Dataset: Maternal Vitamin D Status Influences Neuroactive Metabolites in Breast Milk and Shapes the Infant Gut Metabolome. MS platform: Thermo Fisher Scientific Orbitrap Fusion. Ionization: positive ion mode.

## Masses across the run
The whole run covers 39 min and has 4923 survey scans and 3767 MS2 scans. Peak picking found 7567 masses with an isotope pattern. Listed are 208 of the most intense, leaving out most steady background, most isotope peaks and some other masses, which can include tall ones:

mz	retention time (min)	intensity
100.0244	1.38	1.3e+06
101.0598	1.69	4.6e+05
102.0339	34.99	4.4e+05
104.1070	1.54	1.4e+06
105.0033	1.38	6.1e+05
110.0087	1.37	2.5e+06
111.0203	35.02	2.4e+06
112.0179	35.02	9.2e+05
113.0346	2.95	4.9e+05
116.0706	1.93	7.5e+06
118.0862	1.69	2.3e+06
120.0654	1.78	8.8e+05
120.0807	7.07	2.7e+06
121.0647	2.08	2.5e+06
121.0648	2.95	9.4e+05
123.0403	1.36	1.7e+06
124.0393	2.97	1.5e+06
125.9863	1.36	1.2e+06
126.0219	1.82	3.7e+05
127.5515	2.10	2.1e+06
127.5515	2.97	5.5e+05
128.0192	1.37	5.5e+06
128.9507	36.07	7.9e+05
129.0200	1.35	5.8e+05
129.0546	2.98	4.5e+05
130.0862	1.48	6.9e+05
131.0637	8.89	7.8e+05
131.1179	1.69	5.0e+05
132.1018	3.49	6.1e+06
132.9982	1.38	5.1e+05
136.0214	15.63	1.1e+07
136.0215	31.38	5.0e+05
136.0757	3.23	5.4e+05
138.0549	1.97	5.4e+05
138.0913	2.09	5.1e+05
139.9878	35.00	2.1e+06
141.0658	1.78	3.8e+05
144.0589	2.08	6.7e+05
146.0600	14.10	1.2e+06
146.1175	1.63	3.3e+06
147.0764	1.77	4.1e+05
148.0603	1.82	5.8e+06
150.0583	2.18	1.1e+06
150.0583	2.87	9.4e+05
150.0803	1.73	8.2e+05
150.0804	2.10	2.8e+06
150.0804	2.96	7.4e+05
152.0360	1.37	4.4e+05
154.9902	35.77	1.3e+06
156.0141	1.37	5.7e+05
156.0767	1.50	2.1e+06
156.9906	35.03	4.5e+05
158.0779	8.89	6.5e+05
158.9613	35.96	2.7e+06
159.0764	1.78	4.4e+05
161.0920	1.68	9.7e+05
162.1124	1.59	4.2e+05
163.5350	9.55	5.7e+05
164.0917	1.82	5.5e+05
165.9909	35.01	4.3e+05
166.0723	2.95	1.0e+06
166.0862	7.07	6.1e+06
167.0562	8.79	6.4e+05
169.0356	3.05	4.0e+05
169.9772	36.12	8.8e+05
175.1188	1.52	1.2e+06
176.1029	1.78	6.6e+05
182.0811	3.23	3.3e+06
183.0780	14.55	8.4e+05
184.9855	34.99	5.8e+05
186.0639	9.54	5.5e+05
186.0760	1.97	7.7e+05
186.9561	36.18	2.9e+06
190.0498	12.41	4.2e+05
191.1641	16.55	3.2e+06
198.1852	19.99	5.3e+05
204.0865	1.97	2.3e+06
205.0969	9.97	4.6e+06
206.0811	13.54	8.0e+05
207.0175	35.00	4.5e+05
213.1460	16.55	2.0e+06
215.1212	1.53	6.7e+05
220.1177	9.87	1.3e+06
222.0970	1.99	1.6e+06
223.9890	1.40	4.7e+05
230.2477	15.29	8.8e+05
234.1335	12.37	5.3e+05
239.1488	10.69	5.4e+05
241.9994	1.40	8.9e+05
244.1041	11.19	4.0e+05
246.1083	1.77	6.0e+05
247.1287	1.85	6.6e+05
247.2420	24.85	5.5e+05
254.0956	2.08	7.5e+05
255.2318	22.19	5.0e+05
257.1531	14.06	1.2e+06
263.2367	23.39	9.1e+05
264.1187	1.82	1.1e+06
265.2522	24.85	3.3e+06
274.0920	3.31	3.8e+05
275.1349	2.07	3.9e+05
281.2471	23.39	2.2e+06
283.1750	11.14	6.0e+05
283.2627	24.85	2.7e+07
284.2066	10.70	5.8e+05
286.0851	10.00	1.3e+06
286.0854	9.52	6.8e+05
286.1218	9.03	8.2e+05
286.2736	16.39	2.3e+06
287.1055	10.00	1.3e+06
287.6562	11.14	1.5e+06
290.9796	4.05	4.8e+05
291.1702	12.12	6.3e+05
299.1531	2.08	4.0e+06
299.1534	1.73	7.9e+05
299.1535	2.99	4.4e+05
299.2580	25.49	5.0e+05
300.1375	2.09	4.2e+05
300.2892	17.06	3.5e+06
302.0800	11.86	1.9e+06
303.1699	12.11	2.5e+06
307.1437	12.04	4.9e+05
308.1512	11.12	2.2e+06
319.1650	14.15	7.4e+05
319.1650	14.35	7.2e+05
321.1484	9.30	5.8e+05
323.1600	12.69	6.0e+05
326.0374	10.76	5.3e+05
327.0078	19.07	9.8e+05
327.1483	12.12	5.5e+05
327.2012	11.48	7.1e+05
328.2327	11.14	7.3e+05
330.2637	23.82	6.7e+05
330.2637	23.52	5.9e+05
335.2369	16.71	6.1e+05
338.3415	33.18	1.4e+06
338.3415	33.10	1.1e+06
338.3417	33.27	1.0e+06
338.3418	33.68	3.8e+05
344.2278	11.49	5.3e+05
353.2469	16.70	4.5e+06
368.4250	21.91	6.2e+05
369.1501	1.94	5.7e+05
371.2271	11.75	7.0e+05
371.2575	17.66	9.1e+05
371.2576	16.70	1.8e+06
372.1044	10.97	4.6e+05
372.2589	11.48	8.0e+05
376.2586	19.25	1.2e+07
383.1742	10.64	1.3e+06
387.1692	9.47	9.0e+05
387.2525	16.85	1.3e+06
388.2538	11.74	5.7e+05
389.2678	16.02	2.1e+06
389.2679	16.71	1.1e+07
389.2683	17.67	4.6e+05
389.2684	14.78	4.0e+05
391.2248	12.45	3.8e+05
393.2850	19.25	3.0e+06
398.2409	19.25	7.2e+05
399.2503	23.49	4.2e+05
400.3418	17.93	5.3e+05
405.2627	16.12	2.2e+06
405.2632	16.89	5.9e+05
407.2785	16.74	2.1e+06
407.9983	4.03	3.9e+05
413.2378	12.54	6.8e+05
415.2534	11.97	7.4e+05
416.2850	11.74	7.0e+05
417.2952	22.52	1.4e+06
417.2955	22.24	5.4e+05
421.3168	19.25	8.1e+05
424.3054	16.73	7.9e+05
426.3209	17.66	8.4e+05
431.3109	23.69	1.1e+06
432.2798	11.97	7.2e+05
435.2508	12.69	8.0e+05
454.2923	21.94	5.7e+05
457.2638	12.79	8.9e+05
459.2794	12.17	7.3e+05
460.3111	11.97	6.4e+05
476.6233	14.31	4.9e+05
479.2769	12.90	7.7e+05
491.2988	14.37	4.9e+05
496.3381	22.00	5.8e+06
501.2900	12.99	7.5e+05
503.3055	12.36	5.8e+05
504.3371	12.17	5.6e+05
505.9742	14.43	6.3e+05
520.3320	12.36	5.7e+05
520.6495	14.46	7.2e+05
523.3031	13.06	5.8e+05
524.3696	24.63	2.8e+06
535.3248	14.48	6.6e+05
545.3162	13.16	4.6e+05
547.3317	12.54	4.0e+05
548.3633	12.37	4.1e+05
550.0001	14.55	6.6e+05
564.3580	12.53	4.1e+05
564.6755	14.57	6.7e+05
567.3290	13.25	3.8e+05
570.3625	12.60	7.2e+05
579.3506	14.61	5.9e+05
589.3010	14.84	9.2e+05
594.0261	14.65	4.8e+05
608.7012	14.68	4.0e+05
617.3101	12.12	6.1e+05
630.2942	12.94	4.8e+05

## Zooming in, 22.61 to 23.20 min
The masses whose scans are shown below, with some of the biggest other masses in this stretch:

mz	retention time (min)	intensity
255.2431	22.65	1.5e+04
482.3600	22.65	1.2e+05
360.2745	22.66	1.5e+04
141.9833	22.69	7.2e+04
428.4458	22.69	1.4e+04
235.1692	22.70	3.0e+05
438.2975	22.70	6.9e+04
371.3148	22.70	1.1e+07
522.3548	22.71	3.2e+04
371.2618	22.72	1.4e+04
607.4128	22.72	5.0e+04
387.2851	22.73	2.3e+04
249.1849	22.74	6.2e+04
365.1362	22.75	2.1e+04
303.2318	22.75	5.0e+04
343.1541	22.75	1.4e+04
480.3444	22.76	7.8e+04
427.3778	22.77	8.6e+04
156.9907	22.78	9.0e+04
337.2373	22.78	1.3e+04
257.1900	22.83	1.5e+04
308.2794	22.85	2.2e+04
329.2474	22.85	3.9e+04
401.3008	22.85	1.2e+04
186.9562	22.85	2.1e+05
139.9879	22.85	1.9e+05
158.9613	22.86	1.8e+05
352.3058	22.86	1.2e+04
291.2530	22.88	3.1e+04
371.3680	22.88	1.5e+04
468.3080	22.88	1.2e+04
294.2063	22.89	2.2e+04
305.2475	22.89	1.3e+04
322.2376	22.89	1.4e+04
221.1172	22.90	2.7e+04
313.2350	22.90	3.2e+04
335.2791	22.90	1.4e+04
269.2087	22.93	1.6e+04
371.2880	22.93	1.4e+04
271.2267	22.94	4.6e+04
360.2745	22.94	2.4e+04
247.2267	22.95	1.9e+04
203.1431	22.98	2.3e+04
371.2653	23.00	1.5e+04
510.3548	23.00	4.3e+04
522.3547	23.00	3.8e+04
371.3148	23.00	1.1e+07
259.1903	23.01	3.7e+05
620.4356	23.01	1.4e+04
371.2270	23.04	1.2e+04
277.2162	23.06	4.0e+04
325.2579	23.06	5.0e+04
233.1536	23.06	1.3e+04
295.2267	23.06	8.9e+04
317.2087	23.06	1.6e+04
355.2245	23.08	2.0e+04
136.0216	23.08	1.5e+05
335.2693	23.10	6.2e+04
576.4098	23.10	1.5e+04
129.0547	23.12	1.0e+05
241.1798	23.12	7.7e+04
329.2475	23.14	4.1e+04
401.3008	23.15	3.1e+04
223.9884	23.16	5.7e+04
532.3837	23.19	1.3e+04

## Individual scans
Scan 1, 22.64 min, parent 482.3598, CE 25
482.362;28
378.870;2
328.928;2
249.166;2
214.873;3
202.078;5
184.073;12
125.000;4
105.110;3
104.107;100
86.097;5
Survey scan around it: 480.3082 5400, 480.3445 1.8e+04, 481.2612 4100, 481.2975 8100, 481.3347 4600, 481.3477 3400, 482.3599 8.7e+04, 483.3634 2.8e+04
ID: Peaks explained: 184.073 C5H15NO4P+, 104.107 C5H14NO+. Probably LPC O-16:0, C24H52NO6P, as [M+H]+. (p = 0.82)

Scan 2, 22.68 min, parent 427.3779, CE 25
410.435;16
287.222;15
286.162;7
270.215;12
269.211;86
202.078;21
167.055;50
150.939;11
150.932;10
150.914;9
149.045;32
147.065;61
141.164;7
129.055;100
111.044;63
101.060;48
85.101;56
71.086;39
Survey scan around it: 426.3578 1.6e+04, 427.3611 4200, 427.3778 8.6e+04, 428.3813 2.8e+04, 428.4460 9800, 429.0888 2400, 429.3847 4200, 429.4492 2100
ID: Assigned product ions: 269.211 C16H29O3+, 147.065 C6H11O4+, 129.055 C6H9O3+, 111.044 C6H7O2+. Ion C26H51O4+, likely [M+H]+ of C26H50O4; structure open. (p = 0.99). Likely class: Fatty Acyls.
Possible structures for C26H50O4 [M+H]+ (probability):
- bis(8-methylnonyl) hexanedioate, CC(C)CCCCCCCOC(=O)CCCCC(=O)OCCCCCCCC(C)C: 0.21
- didecyl hexanedioate, CCCCCCCCCCOC(=O)CCCCC(=O)OCCCCCCCCCC: 0.05
- CC(C)CCCC(C)CCOC(=O)CCCCC(=O)OCCC(C)CCCC(C)C (in silico): 0.04
- bis(5-methyl-2-propan-2-ylhexyl) hexanedioate, CC(C)CCC(COC(=O)CCCCC(=O)OCC(CCC(C)C)C(C)C)C(C)C: 0.04
- bis(2-ethyloctyl) hexanedioate, CCCCCCC(CC)COC(=O)CCCCC(=O)OCC(CC)CCCCCC: 0.04
- not listed: 0.62

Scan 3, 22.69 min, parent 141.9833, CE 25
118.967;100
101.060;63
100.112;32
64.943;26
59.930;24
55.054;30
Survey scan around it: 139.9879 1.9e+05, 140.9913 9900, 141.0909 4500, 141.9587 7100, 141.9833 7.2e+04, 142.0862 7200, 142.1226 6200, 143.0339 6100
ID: Not annotated.

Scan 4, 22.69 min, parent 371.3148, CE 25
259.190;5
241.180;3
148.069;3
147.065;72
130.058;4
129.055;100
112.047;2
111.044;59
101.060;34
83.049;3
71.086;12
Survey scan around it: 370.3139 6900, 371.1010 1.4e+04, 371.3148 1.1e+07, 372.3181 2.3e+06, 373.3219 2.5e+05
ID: Assigned ions: 147.065 C6H11O4+, 129.055 C6H9O3+. [M+H]+ of Di(2-ethylhexyl) adipate (C22H42O4); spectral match. CCCCC(CC)COC(=O)CCCCC(=O)OCC(CC)CCCC. (Lipids and lipid-like molecules / Fatty Acyls)

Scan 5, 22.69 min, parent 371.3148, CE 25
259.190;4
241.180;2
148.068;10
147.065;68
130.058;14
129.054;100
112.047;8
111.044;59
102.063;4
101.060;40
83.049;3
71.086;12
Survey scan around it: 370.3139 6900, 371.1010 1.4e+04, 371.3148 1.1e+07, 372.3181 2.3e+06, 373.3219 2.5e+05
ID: Peaks explained: 147.065 C6H11O4+, 129.054 C6H9O3+. Neutral formula C22H42O4 ([M+H]+); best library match Di(2-ethylhexyl) adipate, SMILES C(=O)(CCCCC(=O)OCC(CC)CCCC)OCC(CC)CCCC. (Lipids and lipid-like molecules / Fatty Acyls)

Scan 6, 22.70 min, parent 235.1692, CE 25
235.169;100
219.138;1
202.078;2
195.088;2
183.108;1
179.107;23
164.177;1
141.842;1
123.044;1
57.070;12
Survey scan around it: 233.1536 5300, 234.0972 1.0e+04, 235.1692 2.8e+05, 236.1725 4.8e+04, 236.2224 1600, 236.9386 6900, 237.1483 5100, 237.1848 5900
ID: Mass differences fit C4H8 to 179.107. Assigned ions: 179.107 C11H15O2+, 57.070 C4H9+. Tentatively 3,5-Ditert-butyl-4-hydroxybenzaldehyde, CC(C)(C)c1cc(C=O)cc(C(C)(C)C)c1O or a related isomer (C15H22O2, [M+H]+). (p = 0.58).
Possible structures for C15H22O2 [M+H]+ (probability):
- 3,5-Ditert-butyl-4-hydroxybenzaldehyde, CC(C)(C)c1cc(C=O)cc(C(C)(C)C)c1O: 0.50
- 3,5-Di-tert-butylsalicylaldehyde, CC(C)(C)c1cc(C=O)c(O)c(C(C)(C)C)c1: 0.06
- not listed: 0.44

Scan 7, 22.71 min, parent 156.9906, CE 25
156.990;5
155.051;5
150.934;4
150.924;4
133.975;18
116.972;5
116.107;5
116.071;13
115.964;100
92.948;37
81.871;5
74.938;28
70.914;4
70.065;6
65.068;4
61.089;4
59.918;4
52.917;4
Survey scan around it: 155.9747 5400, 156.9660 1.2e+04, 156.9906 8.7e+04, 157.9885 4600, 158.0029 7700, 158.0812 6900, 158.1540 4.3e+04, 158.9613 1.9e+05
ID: Reads as inorganic or metal-containing ion. (p = 0.80)

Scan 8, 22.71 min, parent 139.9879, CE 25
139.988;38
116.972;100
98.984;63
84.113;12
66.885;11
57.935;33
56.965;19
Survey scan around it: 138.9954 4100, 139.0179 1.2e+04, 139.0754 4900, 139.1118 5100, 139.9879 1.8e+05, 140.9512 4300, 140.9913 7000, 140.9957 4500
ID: Reads as inorganic or metal-containing ion. (p = 0.80)

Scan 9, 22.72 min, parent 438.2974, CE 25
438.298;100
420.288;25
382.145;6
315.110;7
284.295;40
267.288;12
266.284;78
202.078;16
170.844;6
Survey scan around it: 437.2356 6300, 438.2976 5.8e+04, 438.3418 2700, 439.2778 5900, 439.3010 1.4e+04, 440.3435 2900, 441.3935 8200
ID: Fragment formulas: 284.295 C18H38NO+, 266.284 C18H36N+. Probably LPE O-16:1, C21H44NO6P, as [M+H]+. (p = 0.90)

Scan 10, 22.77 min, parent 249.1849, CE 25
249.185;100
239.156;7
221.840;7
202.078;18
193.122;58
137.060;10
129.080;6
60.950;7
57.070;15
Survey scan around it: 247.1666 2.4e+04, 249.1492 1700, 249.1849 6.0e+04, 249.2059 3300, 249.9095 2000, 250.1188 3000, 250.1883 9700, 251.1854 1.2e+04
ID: Mass differences fit C4H8 to 193.122. Assigned product ions: 193.122 C12H17O2+, 57.070 C4H9+. Tentatively 3',5'-Bis(tert-butyl)-4'-hydroxyacetophenone, CC(=O)c1cc(C(C)(C)C)c(O)c(C(C)(C)C)c1 (C16H24O2, [M+H]+). (p = 0.55).
Possible structures for C16H24O2 [M+H]+ (probability):
- 3',5'-Bis(tert-butyl)-4'-hydroxyacetophenone, CC(=O)c1cc(C(C)(C)C)c(O)c(C(C)(C)C)c1: 0.55
- 1-(3,5-ditert-butyl-2-hydroxyphenyl)ethanone, CC(=O)c1cc(C(C)(C)C)cc(C(C)(C)C)c1O: 0.03
- 7-tert-butyl-2,2,8-trimethyl-3,4-dihydrochromen-6-ol, Cc1c2c(cc(O)c1C(C)(C)C)CCC(C)(C)O2: 0.03
- not listed: 0.39

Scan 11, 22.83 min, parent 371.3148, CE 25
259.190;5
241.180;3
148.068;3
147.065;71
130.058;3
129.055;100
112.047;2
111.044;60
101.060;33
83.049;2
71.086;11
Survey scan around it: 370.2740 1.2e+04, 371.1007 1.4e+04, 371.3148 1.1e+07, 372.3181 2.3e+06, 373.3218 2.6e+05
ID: Assigned product ions: 147.065 C6H11O4+, 129.055 C6H9O3+, 111.044 C6H7O2+. Putatively Di(2-ethylhexyl) adipate (C22H42O4, [M+H]+): CCCCC(CC)COC(=O)CCCCC(=O)OCC(CC)CCCC. (Fatty Acyls)

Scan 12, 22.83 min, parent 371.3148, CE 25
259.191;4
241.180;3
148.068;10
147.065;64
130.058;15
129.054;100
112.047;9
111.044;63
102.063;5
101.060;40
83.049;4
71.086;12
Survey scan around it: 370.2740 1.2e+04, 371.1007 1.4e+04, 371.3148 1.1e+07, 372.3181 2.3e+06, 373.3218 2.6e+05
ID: Peaks explained: 147.065 C6H11O4+, 129.054 C6H9O3+, 111.044 C6H7O2+, 101.060 C5H9O2+. Putatively Di(2-ethylhexyl) adipate (C22H42O4, [M+H]+): CCCCC(CC)COC(=O)CCCCC(=O)OCC(CC)CCCC. Compound class: Lipids and lipid-like molecules / Fatty Acyls.

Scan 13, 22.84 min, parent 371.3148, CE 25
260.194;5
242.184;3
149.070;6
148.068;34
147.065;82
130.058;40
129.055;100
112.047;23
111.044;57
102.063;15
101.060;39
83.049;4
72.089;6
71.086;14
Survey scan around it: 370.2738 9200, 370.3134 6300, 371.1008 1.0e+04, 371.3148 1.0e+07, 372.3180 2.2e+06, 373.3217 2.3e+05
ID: Peaks explained: 147.065 C6H11O4+, 129.055 C6H9O3+. C22H42O4, [M+H]+: Di(2-ethylhexyl) adipate or an isomer (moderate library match). CCCCC(CC)COC(=O)CCCCC(=O)OCC(CC)CCCC. Compound class: Lipids and lipid-like molecules > Fatty Acyls.

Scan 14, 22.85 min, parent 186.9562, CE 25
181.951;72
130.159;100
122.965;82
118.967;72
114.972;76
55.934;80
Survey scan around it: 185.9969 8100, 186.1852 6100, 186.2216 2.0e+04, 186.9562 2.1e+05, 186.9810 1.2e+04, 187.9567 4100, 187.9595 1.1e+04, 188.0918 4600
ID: Reads as inorganic or metal-containing ion. (p = 0.65)

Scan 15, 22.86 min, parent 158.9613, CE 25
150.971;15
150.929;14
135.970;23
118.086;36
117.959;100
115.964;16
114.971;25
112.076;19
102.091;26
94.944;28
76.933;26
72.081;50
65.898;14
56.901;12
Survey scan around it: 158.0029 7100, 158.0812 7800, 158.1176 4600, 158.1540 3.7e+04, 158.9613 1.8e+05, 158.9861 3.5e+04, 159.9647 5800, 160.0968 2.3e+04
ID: Reads as salt cluster ion. (p = 0.80)

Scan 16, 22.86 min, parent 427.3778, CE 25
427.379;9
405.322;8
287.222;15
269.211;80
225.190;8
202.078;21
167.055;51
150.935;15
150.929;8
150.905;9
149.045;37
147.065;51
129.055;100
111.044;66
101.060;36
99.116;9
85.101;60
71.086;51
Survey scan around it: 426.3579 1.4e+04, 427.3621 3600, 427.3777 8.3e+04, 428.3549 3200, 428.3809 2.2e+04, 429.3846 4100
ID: Assigned product ions: 269.211 C16H29O3+, 129.055 C6H9O3+, 111.044 C6H7O2+. Ion C26H51O4+, likely [M+H]+ of C26H50O4; structure open. (p = 0.99). Likely class: Fatty Acyls.
Possible structures for C26H50O4 [M+H]+ (probability):
- bis(8-methylnonyl) hexanedioate, CC(C)CCCCCCCOC(=O)CCCCC(=O)OCCCCCCCC(C)C: 0.21
- didecyl hexanedioate, CCCCCCCCCCOC(=O)CCCCC(=O)OCCCCCCCCCC: 0.05
- CC(C)CCCC(C)CCOC(=O)CCCCC(=O)OCCC(C)CCCC(C)C (in silico): 0.04
- bis(5-methyl-2-propan-2-ylhexyl) hexanedioate, CC(C)CCC(COC(=O)CCCCC(=O)OCC(CCC(C)C)C(C)C)C(C)C: 0.04
- bis(2-ethyloctyl) hexanedioate, CCCCCCC(CC)COC(=O)CCCCC(=O)OCC(CC)CCCCCC: 0.04
- not listed: 0.62

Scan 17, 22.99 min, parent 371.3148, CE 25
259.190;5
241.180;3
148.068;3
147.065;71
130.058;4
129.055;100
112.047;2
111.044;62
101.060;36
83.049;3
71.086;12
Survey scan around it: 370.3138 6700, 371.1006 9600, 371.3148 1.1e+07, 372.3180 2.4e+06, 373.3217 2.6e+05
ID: Fragment formulas: 147.065 C6H11O4+, 129.055 C6H9O3+, 111.044 C6H7O2+, 101.060 C5H9O2+. [M+H]+ of Di(2-ethylhexyl) adipate (C22H42O4); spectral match. CCCCC(CC)COC(=O)CCCCC(=O)OCC(CC)CCCC. Class: Lipids and lipid-like molecules / Fatty Acyls.

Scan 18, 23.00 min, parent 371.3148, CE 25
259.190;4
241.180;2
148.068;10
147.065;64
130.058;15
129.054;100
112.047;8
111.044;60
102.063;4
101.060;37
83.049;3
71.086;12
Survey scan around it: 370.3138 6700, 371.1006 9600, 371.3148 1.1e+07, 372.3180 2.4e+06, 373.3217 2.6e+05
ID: Assigned product ions: 147.065 C6H11O4+, 129.054 C6H9O3+, 111.044 C6H7O2+. C22H42O4, seen as [M+H]+. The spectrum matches Di(2-ethylhexyl) adipate, CCCCC(CC)COC(=O)CCCCC(=O)OCC(CC)CCCC (MSI level 2). Class: Fatty Acyls.

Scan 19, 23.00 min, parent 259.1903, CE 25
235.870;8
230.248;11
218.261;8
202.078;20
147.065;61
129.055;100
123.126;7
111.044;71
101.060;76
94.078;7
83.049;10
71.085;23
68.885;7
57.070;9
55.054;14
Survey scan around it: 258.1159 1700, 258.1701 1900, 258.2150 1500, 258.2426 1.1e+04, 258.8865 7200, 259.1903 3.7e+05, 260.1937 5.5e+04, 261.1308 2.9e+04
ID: Fragments: 129.055 C6H9O3+, 111.044 C6H7O2+, 101.060 C5H9O2+. Likely Mono(2-ethylhexyl) adipate, CCCCC(CC)COC(=O)CCCCC(=O)O or a close isomer (C14H26O4, [M+H]+). (p = 0.82). Likely class: Fatty Acyls.
Possible structures for C14H26O4 [M+H]+ (probability):
- Mono(2-ethylhexyl) adipate, CCCCC(CC)COC(=O)CCCCC(=O)O: 0.20
- Diisobutyl adipate, CC(C)COC(=O)CCCCC(=O)OCC(C)C: 0.04
- not listed: 0.76

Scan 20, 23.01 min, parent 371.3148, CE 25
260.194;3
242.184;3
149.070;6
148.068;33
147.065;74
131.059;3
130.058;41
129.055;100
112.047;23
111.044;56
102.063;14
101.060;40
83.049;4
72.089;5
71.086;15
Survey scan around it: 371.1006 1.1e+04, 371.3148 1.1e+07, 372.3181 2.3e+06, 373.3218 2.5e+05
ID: Peaks explained: 147.065 C6H11O4+, 129.055 C6H9O3+, 111.044 C6H7O2+, 101.060 C5H9O2+, 83.049 C5H7O+, 71.086 C5H11+. Formula C22H42O4, ion [M+H]+. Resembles Di(2-ethylhexyl) adipate (O=C(CCCCC(=O)OCC(CC)CCCC)OCC(CC)CCCC) but not peak for peak; possibly an isomer. (Lipids and lipid-like molecules > Fatty Acyls)

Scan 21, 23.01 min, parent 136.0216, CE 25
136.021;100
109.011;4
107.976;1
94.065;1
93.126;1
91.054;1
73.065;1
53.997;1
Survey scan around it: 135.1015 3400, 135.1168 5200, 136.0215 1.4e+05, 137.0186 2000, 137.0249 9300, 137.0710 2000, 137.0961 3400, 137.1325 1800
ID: Mass differences fit HCN to 109.011. The ion is C7H6NS+.

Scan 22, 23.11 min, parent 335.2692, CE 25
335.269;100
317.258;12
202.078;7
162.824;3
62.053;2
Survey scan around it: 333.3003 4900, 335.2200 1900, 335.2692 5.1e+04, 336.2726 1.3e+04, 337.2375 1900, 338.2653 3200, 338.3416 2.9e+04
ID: Mass differences fit H2O to 317.258. Tentative composition C20H35N2O2+. (p = 0.88)

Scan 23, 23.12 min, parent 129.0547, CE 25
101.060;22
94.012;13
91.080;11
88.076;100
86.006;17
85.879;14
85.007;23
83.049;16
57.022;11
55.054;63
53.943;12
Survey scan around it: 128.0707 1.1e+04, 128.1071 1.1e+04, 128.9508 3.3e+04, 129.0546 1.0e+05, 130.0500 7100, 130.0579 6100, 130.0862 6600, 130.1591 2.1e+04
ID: Mass differences fit CO to 101.060, CH2O2 to 83.049, C2H2O3 to 55.054. Fragment formulas: 101.060 C5H9O2+, 83.049 C5H7O+, 55.054 C4H7+. The ion is C6H9O3+. Some main peaks are unassigned, so the spectrum may be mixed.

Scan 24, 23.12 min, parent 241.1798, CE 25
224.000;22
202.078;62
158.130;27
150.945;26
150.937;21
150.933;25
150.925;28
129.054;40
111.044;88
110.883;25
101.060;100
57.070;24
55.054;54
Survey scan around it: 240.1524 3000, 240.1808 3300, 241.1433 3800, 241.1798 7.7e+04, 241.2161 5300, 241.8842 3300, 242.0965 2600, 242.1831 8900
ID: Fragments: 111.044 C6H7O2+, 101.060 C5H9O2+, 55.054 C4H7+. The ion is C14H25O3+. (p = 0.99)

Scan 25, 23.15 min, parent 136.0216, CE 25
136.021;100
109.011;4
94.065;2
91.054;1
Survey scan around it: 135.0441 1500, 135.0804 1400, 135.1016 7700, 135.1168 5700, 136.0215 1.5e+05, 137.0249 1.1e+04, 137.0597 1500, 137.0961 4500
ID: The ion is C7H6NS+. (p = 0.97)

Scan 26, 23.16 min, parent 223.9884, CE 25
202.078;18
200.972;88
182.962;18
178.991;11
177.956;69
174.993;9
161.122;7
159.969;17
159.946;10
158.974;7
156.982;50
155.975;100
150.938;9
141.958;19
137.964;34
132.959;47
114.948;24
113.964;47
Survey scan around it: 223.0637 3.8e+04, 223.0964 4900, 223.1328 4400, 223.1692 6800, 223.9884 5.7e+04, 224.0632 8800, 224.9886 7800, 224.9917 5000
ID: Reads as inorganic or metal-containing ion. (p = 0.80)

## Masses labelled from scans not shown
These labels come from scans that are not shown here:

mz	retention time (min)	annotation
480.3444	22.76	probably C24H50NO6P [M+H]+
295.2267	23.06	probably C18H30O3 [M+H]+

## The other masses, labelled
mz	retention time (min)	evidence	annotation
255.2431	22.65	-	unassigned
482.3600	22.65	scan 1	likely LPC O-16:0, C24H52NO6P [M+H]+
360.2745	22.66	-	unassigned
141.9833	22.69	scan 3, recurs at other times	unassigned (perhaps background, or a peak's tail)
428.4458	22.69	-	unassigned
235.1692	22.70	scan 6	tentatively 3,5-Ditert-butyl-4-hydroxybenzaldehyde or an isomer, C15H22O2 [M+H]+, usually a lab contaminant
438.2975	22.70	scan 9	likely LPE O-16:1, C21H44NO6P [M+H]+
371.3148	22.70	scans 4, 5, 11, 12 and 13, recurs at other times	putatively Di(2-ethylhexyl) adipate, C22H42O4 [M+H]+, usually a lab contaminant (perhaps background, or a peak's tail)
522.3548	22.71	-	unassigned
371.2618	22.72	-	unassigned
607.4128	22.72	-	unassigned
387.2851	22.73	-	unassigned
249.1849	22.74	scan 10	tentatively 3',5'-Bis(tert-butyl)-4'-hydroxyacetophenone, C16H24O2 [M+H]+, usually a lab contaminant
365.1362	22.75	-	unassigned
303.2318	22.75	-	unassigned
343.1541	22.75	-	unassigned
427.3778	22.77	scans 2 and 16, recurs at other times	probably C26H50O4 [M+H]+ (perhaps background, or a peak's tail)
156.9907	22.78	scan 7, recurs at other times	probably an inorganic or metal-containing ion (perhaps background, or a peak's tail)
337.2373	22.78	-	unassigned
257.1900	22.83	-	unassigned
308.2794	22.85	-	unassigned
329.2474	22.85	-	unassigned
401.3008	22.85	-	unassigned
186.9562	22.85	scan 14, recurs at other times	probably an inorganic or metal-containing ion (perhaps background, or a peak's tail)
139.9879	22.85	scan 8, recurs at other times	probably an inorganic or metal-containing ion (perhaps background, or a peak's tail)
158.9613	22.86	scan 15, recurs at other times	probably a salt cluster ion (perhaps background, or a peak's tail)
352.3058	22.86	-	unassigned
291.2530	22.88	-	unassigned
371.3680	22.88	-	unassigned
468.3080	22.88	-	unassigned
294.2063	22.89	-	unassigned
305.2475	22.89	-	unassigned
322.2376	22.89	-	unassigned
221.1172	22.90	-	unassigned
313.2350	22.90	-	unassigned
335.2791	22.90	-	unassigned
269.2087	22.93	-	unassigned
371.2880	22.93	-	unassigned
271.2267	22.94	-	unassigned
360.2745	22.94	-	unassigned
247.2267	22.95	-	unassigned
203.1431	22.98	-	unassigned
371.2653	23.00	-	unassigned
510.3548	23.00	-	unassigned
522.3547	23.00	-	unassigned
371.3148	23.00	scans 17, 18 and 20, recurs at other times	putatively Di(2-ethylhexyl) adipate, C22H42O4 [M+H]+, usually a lab contaminant (perhaps background, or a peak's tail)
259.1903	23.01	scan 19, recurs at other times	likely Mono(2-ethylhexyl) adipate or an isomer, C14H26O4 [M+H]+, usually a lab contaminant (perhaps background, or a peak's tail)
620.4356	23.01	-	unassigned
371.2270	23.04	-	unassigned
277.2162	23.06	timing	probably [M+H-H2O]+ of the molecule that gives 295.2267 (C18H30O3)
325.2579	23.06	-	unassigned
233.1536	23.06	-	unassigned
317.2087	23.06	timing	probably [M+Na]+ of the molecule that gives 295.2267 (C18H30O3)
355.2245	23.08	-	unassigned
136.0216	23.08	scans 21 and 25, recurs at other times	probably C7H6NS+ (perhaps background, or a peak's tail)
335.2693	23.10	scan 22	tentatively C20H35N2O2+
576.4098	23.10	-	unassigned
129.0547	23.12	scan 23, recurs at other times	probably C6H9O3+ (the spectrum may be mixed) (perhaps background, or a peak's tail)
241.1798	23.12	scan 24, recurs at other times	C14H25O3+ (perhaps background, or a peak's tail)
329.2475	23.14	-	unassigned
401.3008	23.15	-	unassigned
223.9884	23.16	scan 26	probably an inorganic or metal-containing ion
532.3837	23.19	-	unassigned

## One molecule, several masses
- At 23.06 min, 3 masses probably come from one molecule, C18H30O3: 295.2267 [M+H]+, 317.2087 [M+Na]+ and 277.2162 [M+H-H2O]+.